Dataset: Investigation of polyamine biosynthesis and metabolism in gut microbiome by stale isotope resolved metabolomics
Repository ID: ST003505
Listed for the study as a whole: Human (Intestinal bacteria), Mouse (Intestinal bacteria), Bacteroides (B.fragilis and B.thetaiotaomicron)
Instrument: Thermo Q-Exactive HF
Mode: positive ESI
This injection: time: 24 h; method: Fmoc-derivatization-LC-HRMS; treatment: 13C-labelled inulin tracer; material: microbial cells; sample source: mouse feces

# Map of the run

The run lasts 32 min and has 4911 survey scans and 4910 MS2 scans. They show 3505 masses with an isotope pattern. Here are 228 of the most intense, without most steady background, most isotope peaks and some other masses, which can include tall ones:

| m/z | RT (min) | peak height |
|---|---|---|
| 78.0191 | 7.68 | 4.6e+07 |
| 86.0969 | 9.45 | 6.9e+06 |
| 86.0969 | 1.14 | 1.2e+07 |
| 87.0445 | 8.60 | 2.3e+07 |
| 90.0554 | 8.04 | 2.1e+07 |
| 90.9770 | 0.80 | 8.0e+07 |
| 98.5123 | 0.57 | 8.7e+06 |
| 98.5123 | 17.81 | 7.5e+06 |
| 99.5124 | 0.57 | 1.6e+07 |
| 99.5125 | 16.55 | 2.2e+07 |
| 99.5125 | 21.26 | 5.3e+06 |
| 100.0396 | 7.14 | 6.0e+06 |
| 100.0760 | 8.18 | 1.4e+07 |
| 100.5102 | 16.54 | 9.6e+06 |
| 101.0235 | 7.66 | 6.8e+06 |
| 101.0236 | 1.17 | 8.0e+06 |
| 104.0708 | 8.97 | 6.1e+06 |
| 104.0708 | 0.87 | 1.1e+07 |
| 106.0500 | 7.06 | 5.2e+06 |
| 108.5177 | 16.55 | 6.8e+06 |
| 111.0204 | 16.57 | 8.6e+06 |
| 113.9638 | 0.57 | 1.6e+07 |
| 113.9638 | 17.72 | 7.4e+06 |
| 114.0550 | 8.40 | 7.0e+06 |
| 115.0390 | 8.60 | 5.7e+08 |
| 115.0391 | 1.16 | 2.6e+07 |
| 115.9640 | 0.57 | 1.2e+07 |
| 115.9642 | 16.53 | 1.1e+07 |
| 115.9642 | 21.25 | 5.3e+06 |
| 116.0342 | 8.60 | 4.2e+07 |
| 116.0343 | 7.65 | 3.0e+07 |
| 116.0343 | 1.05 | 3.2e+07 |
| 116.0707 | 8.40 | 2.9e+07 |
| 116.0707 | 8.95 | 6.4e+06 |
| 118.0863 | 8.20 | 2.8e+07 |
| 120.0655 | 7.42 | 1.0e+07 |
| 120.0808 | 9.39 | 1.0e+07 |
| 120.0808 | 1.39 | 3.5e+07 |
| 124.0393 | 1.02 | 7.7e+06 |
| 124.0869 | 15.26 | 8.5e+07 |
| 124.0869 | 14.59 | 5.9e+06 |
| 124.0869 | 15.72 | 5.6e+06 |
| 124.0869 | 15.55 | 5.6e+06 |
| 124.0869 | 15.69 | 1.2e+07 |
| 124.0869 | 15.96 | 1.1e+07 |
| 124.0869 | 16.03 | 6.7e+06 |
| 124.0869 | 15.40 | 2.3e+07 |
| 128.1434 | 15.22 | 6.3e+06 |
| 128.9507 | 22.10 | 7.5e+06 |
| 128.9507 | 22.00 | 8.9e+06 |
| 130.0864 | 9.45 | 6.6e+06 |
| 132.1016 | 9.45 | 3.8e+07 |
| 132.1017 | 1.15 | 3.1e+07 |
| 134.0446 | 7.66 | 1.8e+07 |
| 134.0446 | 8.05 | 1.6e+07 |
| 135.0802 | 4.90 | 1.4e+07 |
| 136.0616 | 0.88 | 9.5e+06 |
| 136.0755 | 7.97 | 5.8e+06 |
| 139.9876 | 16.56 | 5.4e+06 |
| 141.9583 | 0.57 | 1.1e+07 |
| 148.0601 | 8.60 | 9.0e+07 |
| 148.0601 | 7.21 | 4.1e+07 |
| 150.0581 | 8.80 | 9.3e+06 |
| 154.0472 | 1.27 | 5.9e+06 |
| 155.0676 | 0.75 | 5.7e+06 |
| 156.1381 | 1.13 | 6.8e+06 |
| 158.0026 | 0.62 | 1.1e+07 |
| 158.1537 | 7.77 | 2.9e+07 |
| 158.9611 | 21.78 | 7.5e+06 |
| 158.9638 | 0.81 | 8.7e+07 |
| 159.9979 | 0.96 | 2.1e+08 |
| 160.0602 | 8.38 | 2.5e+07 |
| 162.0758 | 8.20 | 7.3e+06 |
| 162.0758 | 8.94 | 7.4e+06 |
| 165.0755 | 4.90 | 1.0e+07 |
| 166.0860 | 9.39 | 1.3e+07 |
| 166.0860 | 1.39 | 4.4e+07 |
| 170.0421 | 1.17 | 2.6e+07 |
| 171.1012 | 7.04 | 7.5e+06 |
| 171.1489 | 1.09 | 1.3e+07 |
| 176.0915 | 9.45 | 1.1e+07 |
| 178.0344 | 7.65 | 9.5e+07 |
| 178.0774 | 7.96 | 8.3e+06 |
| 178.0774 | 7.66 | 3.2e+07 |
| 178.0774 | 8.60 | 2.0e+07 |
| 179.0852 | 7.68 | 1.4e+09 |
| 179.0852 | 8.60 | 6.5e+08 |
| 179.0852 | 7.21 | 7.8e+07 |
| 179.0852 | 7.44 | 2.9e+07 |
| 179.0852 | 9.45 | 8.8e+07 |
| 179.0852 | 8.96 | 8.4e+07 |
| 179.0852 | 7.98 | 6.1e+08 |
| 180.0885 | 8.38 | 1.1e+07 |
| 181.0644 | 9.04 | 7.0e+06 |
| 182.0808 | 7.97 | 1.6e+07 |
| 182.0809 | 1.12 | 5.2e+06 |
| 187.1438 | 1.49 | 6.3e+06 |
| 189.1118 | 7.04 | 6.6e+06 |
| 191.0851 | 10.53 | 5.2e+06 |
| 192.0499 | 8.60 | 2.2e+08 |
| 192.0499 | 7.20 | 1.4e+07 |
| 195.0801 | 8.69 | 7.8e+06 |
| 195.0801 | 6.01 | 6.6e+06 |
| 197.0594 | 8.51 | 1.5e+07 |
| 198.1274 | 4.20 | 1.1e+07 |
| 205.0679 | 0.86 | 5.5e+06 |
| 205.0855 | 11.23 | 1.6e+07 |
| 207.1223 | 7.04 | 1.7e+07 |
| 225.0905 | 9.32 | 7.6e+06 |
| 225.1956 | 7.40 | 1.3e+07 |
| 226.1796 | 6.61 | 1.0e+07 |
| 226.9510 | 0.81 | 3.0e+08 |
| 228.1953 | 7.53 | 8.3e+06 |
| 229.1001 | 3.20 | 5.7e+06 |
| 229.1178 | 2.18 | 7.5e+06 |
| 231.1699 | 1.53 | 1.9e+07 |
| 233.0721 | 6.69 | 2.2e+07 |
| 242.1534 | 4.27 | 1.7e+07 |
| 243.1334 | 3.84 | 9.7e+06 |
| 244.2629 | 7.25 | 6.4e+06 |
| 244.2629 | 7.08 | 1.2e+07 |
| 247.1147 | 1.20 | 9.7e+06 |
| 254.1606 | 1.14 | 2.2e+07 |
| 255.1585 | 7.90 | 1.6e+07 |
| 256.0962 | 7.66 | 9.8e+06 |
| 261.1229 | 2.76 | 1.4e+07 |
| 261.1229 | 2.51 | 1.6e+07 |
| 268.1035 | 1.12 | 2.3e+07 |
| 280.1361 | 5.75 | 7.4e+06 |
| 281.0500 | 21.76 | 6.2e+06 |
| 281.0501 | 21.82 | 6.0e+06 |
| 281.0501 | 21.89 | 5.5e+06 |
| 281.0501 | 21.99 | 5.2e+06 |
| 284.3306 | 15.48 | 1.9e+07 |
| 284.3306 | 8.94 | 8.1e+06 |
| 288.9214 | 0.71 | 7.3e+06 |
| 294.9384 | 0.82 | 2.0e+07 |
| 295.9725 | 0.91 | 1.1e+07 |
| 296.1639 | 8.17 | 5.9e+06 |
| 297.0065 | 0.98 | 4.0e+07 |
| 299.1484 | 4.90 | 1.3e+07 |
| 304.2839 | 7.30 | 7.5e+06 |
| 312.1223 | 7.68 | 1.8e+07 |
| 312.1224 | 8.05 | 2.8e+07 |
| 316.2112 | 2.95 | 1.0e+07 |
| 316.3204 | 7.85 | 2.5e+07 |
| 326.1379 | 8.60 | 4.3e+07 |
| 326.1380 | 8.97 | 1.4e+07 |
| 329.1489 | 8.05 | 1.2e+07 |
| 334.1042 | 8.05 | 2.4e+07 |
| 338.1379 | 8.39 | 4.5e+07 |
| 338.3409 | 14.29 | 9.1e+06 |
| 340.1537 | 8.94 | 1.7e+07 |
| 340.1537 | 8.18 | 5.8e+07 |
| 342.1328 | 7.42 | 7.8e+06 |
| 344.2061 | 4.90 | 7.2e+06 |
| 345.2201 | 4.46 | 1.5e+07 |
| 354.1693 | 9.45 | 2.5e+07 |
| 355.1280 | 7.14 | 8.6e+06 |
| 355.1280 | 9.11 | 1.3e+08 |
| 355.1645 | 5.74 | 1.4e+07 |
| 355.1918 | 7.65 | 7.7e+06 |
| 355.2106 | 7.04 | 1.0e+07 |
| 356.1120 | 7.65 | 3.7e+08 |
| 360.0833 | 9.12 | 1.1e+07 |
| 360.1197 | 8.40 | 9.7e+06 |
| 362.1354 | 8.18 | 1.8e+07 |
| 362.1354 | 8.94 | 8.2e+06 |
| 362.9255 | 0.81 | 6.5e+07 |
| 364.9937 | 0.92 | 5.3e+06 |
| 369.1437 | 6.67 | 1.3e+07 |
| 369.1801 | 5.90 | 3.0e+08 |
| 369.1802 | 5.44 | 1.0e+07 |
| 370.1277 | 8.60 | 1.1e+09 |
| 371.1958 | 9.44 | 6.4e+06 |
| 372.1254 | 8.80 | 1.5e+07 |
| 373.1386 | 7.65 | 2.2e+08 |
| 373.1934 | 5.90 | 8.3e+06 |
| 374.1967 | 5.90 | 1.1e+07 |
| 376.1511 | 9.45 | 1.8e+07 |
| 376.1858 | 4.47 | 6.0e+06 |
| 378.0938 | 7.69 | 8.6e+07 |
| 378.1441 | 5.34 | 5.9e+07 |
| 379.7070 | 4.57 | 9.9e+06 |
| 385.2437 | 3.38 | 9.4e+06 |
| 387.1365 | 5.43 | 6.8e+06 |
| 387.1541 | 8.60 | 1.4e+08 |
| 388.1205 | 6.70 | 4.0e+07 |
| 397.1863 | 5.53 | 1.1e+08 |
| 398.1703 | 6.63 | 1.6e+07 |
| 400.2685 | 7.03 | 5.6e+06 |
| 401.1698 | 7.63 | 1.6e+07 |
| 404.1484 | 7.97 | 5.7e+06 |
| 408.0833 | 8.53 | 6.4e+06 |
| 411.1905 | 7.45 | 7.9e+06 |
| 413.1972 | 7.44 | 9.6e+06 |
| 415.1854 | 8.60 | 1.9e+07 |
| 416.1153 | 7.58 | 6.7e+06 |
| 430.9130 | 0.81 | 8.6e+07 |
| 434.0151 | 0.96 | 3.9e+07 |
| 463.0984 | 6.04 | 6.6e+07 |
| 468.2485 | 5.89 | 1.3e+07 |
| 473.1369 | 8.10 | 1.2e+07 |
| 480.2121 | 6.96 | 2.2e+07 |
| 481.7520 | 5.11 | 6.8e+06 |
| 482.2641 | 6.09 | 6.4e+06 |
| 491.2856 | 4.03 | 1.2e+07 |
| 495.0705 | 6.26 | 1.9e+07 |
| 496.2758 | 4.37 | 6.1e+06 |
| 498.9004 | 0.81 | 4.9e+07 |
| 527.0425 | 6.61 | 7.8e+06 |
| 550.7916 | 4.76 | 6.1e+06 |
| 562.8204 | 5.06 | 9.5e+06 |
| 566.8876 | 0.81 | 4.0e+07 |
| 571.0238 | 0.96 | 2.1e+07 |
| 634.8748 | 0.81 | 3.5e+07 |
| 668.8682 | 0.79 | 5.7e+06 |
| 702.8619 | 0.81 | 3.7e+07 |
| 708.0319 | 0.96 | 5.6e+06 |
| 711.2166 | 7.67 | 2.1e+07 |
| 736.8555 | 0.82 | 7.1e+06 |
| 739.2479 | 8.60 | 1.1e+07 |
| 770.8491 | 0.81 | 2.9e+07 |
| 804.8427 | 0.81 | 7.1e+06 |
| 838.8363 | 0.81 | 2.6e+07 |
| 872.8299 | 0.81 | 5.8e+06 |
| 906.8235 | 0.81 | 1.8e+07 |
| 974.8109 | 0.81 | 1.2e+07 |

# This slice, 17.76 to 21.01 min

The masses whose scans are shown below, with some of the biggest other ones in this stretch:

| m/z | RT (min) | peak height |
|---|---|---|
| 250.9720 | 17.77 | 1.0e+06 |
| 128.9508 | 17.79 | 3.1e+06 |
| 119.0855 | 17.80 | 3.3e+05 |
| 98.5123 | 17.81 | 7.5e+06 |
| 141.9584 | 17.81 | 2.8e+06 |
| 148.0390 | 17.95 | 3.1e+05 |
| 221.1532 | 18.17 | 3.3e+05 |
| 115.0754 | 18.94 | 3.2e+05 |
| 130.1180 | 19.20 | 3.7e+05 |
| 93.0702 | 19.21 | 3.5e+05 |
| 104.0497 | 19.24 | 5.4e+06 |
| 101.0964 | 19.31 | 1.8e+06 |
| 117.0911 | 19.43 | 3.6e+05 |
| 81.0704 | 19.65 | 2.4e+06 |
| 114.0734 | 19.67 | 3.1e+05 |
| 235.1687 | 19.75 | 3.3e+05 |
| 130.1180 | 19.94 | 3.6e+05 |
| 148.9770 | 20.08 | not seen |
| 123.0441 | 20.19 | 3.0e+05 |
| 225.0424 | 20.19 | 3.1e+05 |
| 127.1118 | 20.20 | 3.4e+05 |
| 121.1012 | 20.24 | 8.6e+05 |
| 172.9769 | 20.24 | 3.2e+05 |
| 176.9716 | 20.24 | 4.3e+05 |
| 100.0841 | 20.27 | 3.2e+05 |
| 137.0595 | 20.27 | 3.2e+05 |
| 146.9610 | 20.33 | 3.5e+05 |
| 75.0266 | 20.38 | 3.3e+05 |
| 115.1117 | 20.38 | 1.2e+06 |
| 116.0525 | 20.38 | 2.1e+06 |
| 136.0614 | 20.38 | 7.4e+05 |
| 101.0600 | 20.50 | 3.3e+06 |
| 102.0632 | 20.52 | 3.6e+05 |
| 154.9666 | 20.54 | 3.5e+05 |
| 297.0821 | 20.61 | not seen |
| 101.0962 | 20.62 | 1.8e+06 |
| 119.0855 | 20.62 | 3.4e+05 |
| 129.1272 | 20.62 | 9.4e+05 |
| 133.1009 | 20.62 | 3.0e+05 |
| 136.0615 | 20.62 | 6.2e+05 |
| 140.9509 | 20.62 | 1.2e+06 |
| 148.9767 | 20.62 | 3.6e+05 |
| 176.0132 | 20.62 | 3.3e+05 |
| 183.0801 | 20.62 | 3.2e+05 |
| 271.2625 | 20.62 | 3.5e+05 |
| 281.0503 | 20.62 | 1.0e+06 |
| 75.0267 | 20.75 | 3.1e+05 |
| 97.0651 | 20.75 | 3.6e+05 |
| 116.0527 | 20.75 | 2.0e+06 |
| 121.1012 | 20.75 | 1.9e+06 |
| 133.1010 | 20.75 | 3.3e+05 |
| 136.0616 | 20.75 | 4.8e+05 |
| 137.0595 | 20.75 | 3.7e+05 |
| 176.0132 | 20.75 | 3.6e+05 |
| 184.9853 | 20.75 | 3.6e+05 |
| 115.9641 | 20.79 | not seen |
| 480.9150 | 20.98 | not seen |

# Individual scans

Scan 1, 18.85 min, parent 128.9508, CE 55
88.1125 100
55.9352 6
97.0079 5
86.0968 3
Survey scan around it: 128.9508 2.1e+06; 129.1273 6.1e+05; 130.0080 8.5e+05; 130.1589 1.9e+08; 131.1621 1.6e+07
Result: Reads as iron adduct ion (FeC2H3NO2+). A better scan would help confirm this. (p = 0.95)

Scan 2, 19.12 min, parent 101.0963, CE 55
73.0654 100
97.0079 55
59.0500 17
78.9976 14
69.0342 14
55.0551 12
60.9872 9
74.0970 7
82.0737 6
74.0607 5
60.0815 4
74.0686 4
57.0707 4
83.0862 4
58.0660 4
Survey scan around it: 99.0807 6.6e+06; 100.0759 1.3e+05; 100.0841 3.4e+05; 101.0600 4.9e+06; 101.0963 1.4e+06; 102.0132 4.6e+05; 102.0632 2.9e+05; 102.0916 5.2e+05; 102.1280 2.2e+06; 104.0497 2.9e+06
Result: Precursor loses C2H4 to 73.0654. Assigned ions: 73.0654 C4H9O+, 59.0500 C3H7O+, 57.0707 C4H9+, 55.0551 C4H7+. Best ion formula, uncertain: C6H13O+. (p = 0.90) The spectrum may be mixed.
Possible structures for C6H12O [M+H]+ (probability):
- 2-Methylpentanal, CCCC(C)C=O: 0.30
- 2-Hexanone, CCCCC(C)=O: 0.10
- 2-ethyl-2-methylcyclopropan-1-ol, CCC1(C)CC1O: 0.05
- 1-ethoxy-2-methylcyclopropane, CCOC1CC1C: 0.03
- something else: 0.52

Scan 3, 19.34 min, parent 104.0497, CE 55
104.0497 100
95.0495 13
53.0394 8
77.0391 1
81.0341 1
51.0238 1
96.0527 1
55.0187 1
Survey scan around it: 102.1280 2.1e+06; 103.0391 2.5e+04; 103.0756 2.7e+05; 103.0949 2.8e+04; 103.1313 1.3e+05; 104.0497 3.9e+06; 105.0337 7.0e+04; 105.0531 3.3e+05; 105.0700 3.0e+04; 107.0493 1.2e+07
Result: Precursor loses HCN to 77.0391. Fragments: 77.0391 C6H5+, 51.0238 C4H3+. The ion is C7H6N+.

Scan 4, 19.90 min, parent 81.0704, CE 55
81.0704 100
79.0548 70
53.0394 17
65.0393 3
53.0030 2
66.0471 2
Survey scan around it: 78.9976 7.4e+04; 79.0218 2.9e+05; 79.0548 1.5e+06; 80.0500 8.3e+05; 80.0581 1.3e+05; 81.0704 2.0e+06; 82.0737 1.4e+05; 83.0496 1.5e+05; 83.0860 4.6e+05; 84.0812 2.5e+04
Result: Precursor loses C2H4 to 53.0394. By mass alone: 79.0548 C6H7+. Formula: undetermined. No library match.

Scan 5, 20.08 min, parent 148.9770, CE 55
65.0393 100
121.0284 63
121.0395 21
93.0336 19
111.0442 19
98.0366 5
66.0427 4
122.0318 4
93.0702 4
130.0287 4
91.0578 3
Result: Formula: undetermined. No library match.

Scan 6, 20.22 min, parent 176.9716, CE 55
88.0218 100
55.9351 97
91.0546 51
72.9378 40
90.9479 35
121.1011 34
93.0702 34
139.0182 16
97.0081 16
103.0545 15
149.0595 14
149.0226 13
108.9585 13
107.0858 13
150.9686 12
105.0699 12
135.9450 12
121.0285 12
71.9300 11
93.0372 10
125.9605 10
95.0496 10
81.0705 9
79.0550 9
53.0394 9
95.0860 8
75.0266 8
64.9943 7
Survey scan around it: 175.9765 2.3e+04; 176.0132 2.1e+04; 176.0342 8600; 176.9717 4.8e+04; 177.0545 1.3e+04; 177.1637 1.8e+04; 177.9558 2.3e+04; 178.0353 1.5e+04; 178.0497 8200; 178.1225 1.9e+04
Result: Formula: undetermined. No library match. The spectrum may be mixed.

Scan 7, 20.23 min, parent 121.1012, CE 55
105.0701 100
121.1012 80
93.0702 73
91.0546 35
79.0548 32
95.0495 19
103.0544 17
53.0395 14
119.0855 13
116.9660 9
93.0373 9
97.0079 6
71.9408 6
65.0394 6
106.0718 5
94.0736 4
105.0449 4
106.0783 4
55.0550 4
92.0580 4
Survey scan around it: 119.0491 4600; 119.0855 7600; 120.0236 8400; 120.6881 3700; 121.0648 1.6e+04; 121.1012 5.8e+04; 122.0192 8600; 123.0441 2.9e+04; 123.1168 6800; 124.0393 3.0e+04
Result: Fragment formulas: 105.0701 C8H9+, 93.0702 C7H9+, 91.0546 C7H7+, 79.0548 C6H7+. The ion is C9H13+. (p = 1.00) Class: Benzene and substituted derivatives.

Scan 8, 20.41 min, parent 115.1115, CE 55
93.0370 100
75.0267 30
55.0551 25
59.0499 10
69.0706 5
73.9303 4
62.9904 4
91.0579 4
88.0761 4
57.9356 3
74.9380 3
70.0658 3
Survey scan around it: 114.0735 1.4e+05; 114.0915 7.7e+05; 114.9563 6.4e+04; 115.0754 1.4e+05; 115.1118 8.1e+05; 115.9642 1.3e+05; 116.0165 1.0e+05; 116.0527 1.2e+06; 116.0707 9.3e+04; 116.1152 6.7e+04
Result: Precursor loses C4H8 to 59.0499. Fragments: 69.0706 C5H9+, 59.0499 C3H7O+, 55.0551 C4H7+. Likely formula C7H14O ([M+H]+, ion C7H15O+). Some main peaks are unassigned, so the spectrum may be mixed.

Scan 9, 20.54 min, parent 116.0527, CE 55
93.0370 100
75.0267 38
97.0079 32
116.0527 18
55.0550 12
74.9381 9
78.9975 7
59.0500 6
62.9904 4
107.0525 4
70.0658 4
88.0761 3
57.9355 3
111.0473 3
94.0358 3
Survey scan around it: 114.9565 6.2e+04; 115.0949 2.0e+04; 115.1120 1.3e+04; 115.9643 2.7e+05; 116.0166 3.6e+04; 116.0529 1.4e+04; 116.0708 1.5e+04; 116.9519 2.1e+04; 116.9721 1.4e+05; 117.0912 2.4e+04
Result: Best ion formula, uncertain: C5H10NS+. Some main peaks are unassigned, so the spectrum may be mixed. The spectrum may be mixed.

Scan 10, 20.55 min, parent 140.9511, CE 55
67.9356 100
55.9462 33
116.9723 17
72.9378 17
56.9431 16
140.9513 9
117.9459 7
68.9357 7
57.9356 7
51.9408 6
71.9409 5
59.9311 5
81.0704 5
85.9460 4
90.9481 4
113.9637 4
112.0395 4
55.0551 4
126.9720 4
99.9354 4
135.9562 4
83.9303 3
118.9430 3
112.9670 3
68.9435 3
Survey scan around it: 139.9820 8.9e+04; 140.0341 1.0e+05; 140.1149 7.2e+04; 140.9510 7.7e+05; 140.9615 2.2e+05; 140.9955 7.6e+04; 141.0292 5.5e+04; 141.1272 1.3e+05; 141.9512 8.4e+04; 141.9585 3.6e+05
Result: Reads as inorganic or metal-containing ion. (p = 0.80)

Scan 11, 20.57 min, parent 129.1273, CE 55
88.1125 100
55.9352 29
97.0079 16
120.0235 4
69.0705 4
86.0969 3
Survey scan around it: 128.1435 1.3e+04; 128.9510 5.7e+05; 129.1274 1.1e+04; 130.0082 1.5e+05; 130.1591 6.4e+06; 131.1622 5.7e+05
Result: Best ion formula, uncertain: C8H17O+. This spectrum alone may not be enough to confirm it. Some main peaks are unassigned, so the spectrum may be mixed. The spectrum may be mixed.

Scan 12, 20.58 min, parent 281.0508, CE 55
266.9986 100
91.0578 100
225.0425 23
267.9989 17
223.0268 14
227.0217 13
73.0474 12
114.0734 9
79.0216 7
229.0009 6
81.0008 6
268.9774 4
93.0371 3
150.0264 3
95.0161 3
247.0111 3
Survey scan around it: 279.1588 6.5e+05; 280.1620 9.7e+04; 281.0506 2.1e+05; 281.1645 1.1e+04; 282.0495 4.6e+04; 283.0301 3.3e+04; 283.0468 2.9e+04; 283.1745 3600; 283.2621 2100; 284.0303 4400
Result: Reads as siloxane background ion. (p = 0.95)

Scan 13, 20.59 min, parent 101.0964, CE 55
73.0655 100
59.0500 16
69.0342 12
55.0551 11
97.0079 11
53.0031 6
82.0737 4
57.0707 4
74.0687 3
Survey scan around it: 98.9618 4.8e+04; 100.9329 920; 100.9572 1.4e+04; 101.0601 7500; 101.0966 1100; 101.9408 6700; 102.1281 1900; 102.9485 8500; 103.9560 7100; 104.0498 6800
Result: Precursor loses C2H4 to 73.0655. Fragment formulas: 73.0655 C4H9O+, 59.0500 C3H7O+, 55.0551 C4H7+. Best ion formula, uncertain: C6H13O+. (p = 0.58) The spectrum may be mixed.
Possible structures for C6H12O [M+H]+ (probability):
- 2-ethyl-2-methylcyclopropan-1-ol, CCC1(C)CC1O: 0.09
- 2-Methylpentanal, CCCC(C)C=O: 0.08
- 2-Hexanone, CCCCC(C)=O: 0.07
- 1-ethoxy-2-methylcyclopropane, CCOC1CC1C: 0.05
- something else: 0.71

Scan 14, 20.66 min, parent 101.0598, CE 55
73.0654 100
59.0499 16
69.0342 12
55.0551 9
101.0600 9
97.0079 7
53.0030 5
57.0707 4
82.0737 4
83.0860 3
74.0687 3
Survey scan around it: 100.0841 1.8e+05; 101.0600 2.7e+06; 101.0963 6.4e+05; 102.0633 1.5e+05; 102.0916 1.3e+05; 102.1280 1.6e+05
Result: Precursor loses CO to 73.0654, CH4O to 69.0342, C2H2O to 59.0499. Fragments: 73.0654 C4H9O+, 69.0342 C4H5O+, 59.0499 C3H7O+. Best ion formula, uncertain: C5H9O2+. (p = 0.70).
Possible structures for C5H8O2 [M+H]+ (probability):
- Acetylacetone, CC(=O)CC(C)=O: 0.28
- something else: 0.72

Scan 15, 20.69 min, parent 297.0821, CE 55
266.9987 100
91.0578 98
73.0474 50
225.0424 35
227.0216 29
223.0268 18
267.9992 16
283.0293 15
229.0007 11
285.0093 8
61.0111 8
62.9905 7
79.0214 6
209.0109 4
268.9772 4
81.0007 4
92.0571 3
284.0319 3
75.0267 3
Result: Reads as siloxane background ion. (p = 0.95)

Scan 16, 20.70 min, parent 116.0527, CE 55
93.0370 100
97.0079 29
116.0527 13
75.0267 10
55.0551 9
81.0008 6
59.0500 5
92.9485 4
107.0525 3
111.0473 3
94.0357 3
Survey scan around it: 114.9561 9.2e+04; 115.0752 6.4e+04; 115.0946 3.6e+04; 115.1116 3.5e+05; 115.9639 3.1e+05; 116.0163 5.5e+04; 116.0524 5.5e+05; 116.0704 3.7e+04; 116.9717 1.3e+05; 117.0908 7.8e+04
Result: Fragment formulas: 75.0267 C3H7S+, 55.0551 C4H7+. Best ion formula, uncertain: C5H10NS+. Some main peaks are unassigned, so the spectrum may be mixed.

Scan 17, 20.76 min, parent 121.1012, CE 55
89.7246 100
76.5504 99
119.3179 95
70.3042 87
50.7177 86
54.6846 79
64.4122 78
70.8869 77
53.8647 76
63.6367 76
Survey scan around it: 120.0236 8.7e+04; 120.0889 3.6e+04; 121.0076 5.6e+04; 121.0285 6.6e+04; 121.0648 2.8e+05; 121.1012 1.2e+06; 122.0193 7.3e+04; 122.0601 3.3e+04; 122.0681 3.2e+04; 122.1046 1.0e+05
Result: The ion is C9H13+. A better scan would help confirm this. Some main peaks are unassigned, so the spectrum may be mixed.

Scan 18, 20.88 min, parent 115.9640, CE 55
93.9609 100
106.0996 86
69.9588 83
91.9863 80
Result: Reads as inorganic or metal-containing ion. (p = 0.65)

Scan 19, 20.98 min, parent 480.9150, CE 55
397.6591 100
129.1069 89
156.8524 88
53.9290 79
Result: Reads as inorganic or metal-containing ion. (p = 0.65)

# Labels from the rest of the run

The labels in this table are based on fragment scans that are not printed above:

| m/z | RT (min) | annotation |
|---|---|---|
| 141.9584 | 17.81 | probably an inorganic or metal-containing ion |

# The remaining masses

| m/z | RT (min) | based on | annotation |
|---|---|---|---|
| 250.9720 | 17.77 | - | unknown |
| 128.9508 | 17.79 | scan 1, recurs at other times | probably an iron adduct ion (perhaps background, or a peak's tail) |
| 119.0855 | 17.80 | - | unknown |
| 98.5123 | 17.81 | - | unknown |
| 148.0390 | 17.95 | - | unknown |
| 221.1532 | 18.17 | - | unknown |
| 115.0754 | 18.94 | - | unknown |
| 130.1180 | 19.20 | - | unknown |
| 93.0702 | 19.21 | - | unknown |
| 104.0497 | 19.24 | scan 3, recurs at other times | probably C7H6N+ (perhaps background, or a peak's tail) |
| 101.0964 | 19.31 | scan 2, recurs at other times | tentatively C6H13O+ (the spectrum may be mixed) (perhaps background, or a peak's tail) |
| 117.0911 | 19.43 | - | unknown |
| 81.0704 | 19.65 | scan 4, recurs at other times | unknown (perhaps background, or a peak's tail) |
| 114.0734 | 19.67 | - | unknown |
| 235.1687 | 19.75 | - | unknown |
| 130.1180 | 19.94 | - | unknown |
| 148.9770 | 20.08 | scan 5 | unknown |
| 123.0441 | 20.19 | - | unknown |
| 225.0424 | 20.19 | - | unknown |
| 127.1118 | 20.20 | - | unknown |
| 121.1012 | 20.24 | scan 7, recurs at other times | C9H13+ (perhaps background, or a peak's tail) |
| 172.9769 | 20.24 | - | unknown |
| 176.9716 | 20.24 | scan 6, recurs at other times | unknown (perhaps background, or a peak's tail) |
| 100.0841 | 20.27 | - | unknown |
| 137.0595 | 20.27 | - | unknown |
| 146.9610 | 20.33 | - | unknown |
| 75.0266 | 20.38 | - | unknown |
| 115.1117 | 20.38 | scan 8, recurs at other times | probably C7H14O [M+H]+ (the spectrum may be mixed) (perhaps background, or a peak's tail) |
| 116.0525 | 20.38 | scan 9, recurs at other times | tentatively C5H10NS+ (the spectrum may be mixed) (perhaps background, or a peak's tail) |
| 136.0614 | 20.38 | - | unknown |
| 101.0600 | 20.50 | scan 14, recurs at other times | tentatively C5H9O2+ (perhaps background, or a peak's tail) |
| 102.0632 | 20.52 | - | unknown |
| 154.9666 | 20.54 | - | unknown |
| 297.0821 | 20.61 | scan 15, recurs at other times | probably a siloxane background ion (not in the survey scan, so doubtful) (perhaps background, or a peak's tail) |
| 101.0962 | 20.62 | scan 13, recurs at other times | tentatively C6H13O+ (the spectrum may be mixed) (perhaps background, or a peak's tail) |
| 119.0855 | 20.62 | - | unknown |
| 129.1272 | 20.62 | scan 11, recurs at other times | tentatively C8H17O+ (the spectrum may be mixed) (perhaps background, or a peak's tail) |
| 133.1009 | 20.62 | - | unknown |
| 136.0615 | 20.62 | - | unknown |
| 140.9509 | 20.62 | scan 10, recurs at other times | probably an inorganic or metal-containing ion (perhaps background, or a peak's tail) |
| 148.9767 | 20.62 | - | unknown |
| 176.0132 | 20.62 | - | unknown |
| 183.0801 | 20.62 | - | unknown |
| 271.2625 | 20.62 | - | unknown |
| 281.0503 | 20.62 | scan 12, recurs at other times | probably a siloxane background ion (perhaps background, or a peak's tail) |
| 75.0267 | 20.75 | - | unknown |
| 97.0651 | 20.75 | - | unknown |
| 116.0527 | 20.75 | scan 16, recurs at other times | tentatively C5H10NS+ (the spectrum may be mixed) (perhaps background, or a peak's tail) |
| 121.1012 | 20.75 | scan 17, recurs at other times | probably C9H13+ (the spectrum may be mixed) (perhaps background, or a peak's tail) |
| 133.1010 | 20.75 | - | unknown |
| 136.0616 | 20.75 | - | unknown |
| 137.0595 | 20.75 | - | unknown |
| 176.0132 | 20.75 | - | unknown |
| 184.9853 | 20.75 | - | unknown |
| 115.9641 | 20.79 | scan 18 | probably an inorganic or metal-containing ion (not in the survey scan, so doubtful) |
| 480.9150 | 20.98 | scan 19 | probably an inorganic or metal-containing ion (not in the survey scan, so doubtful) |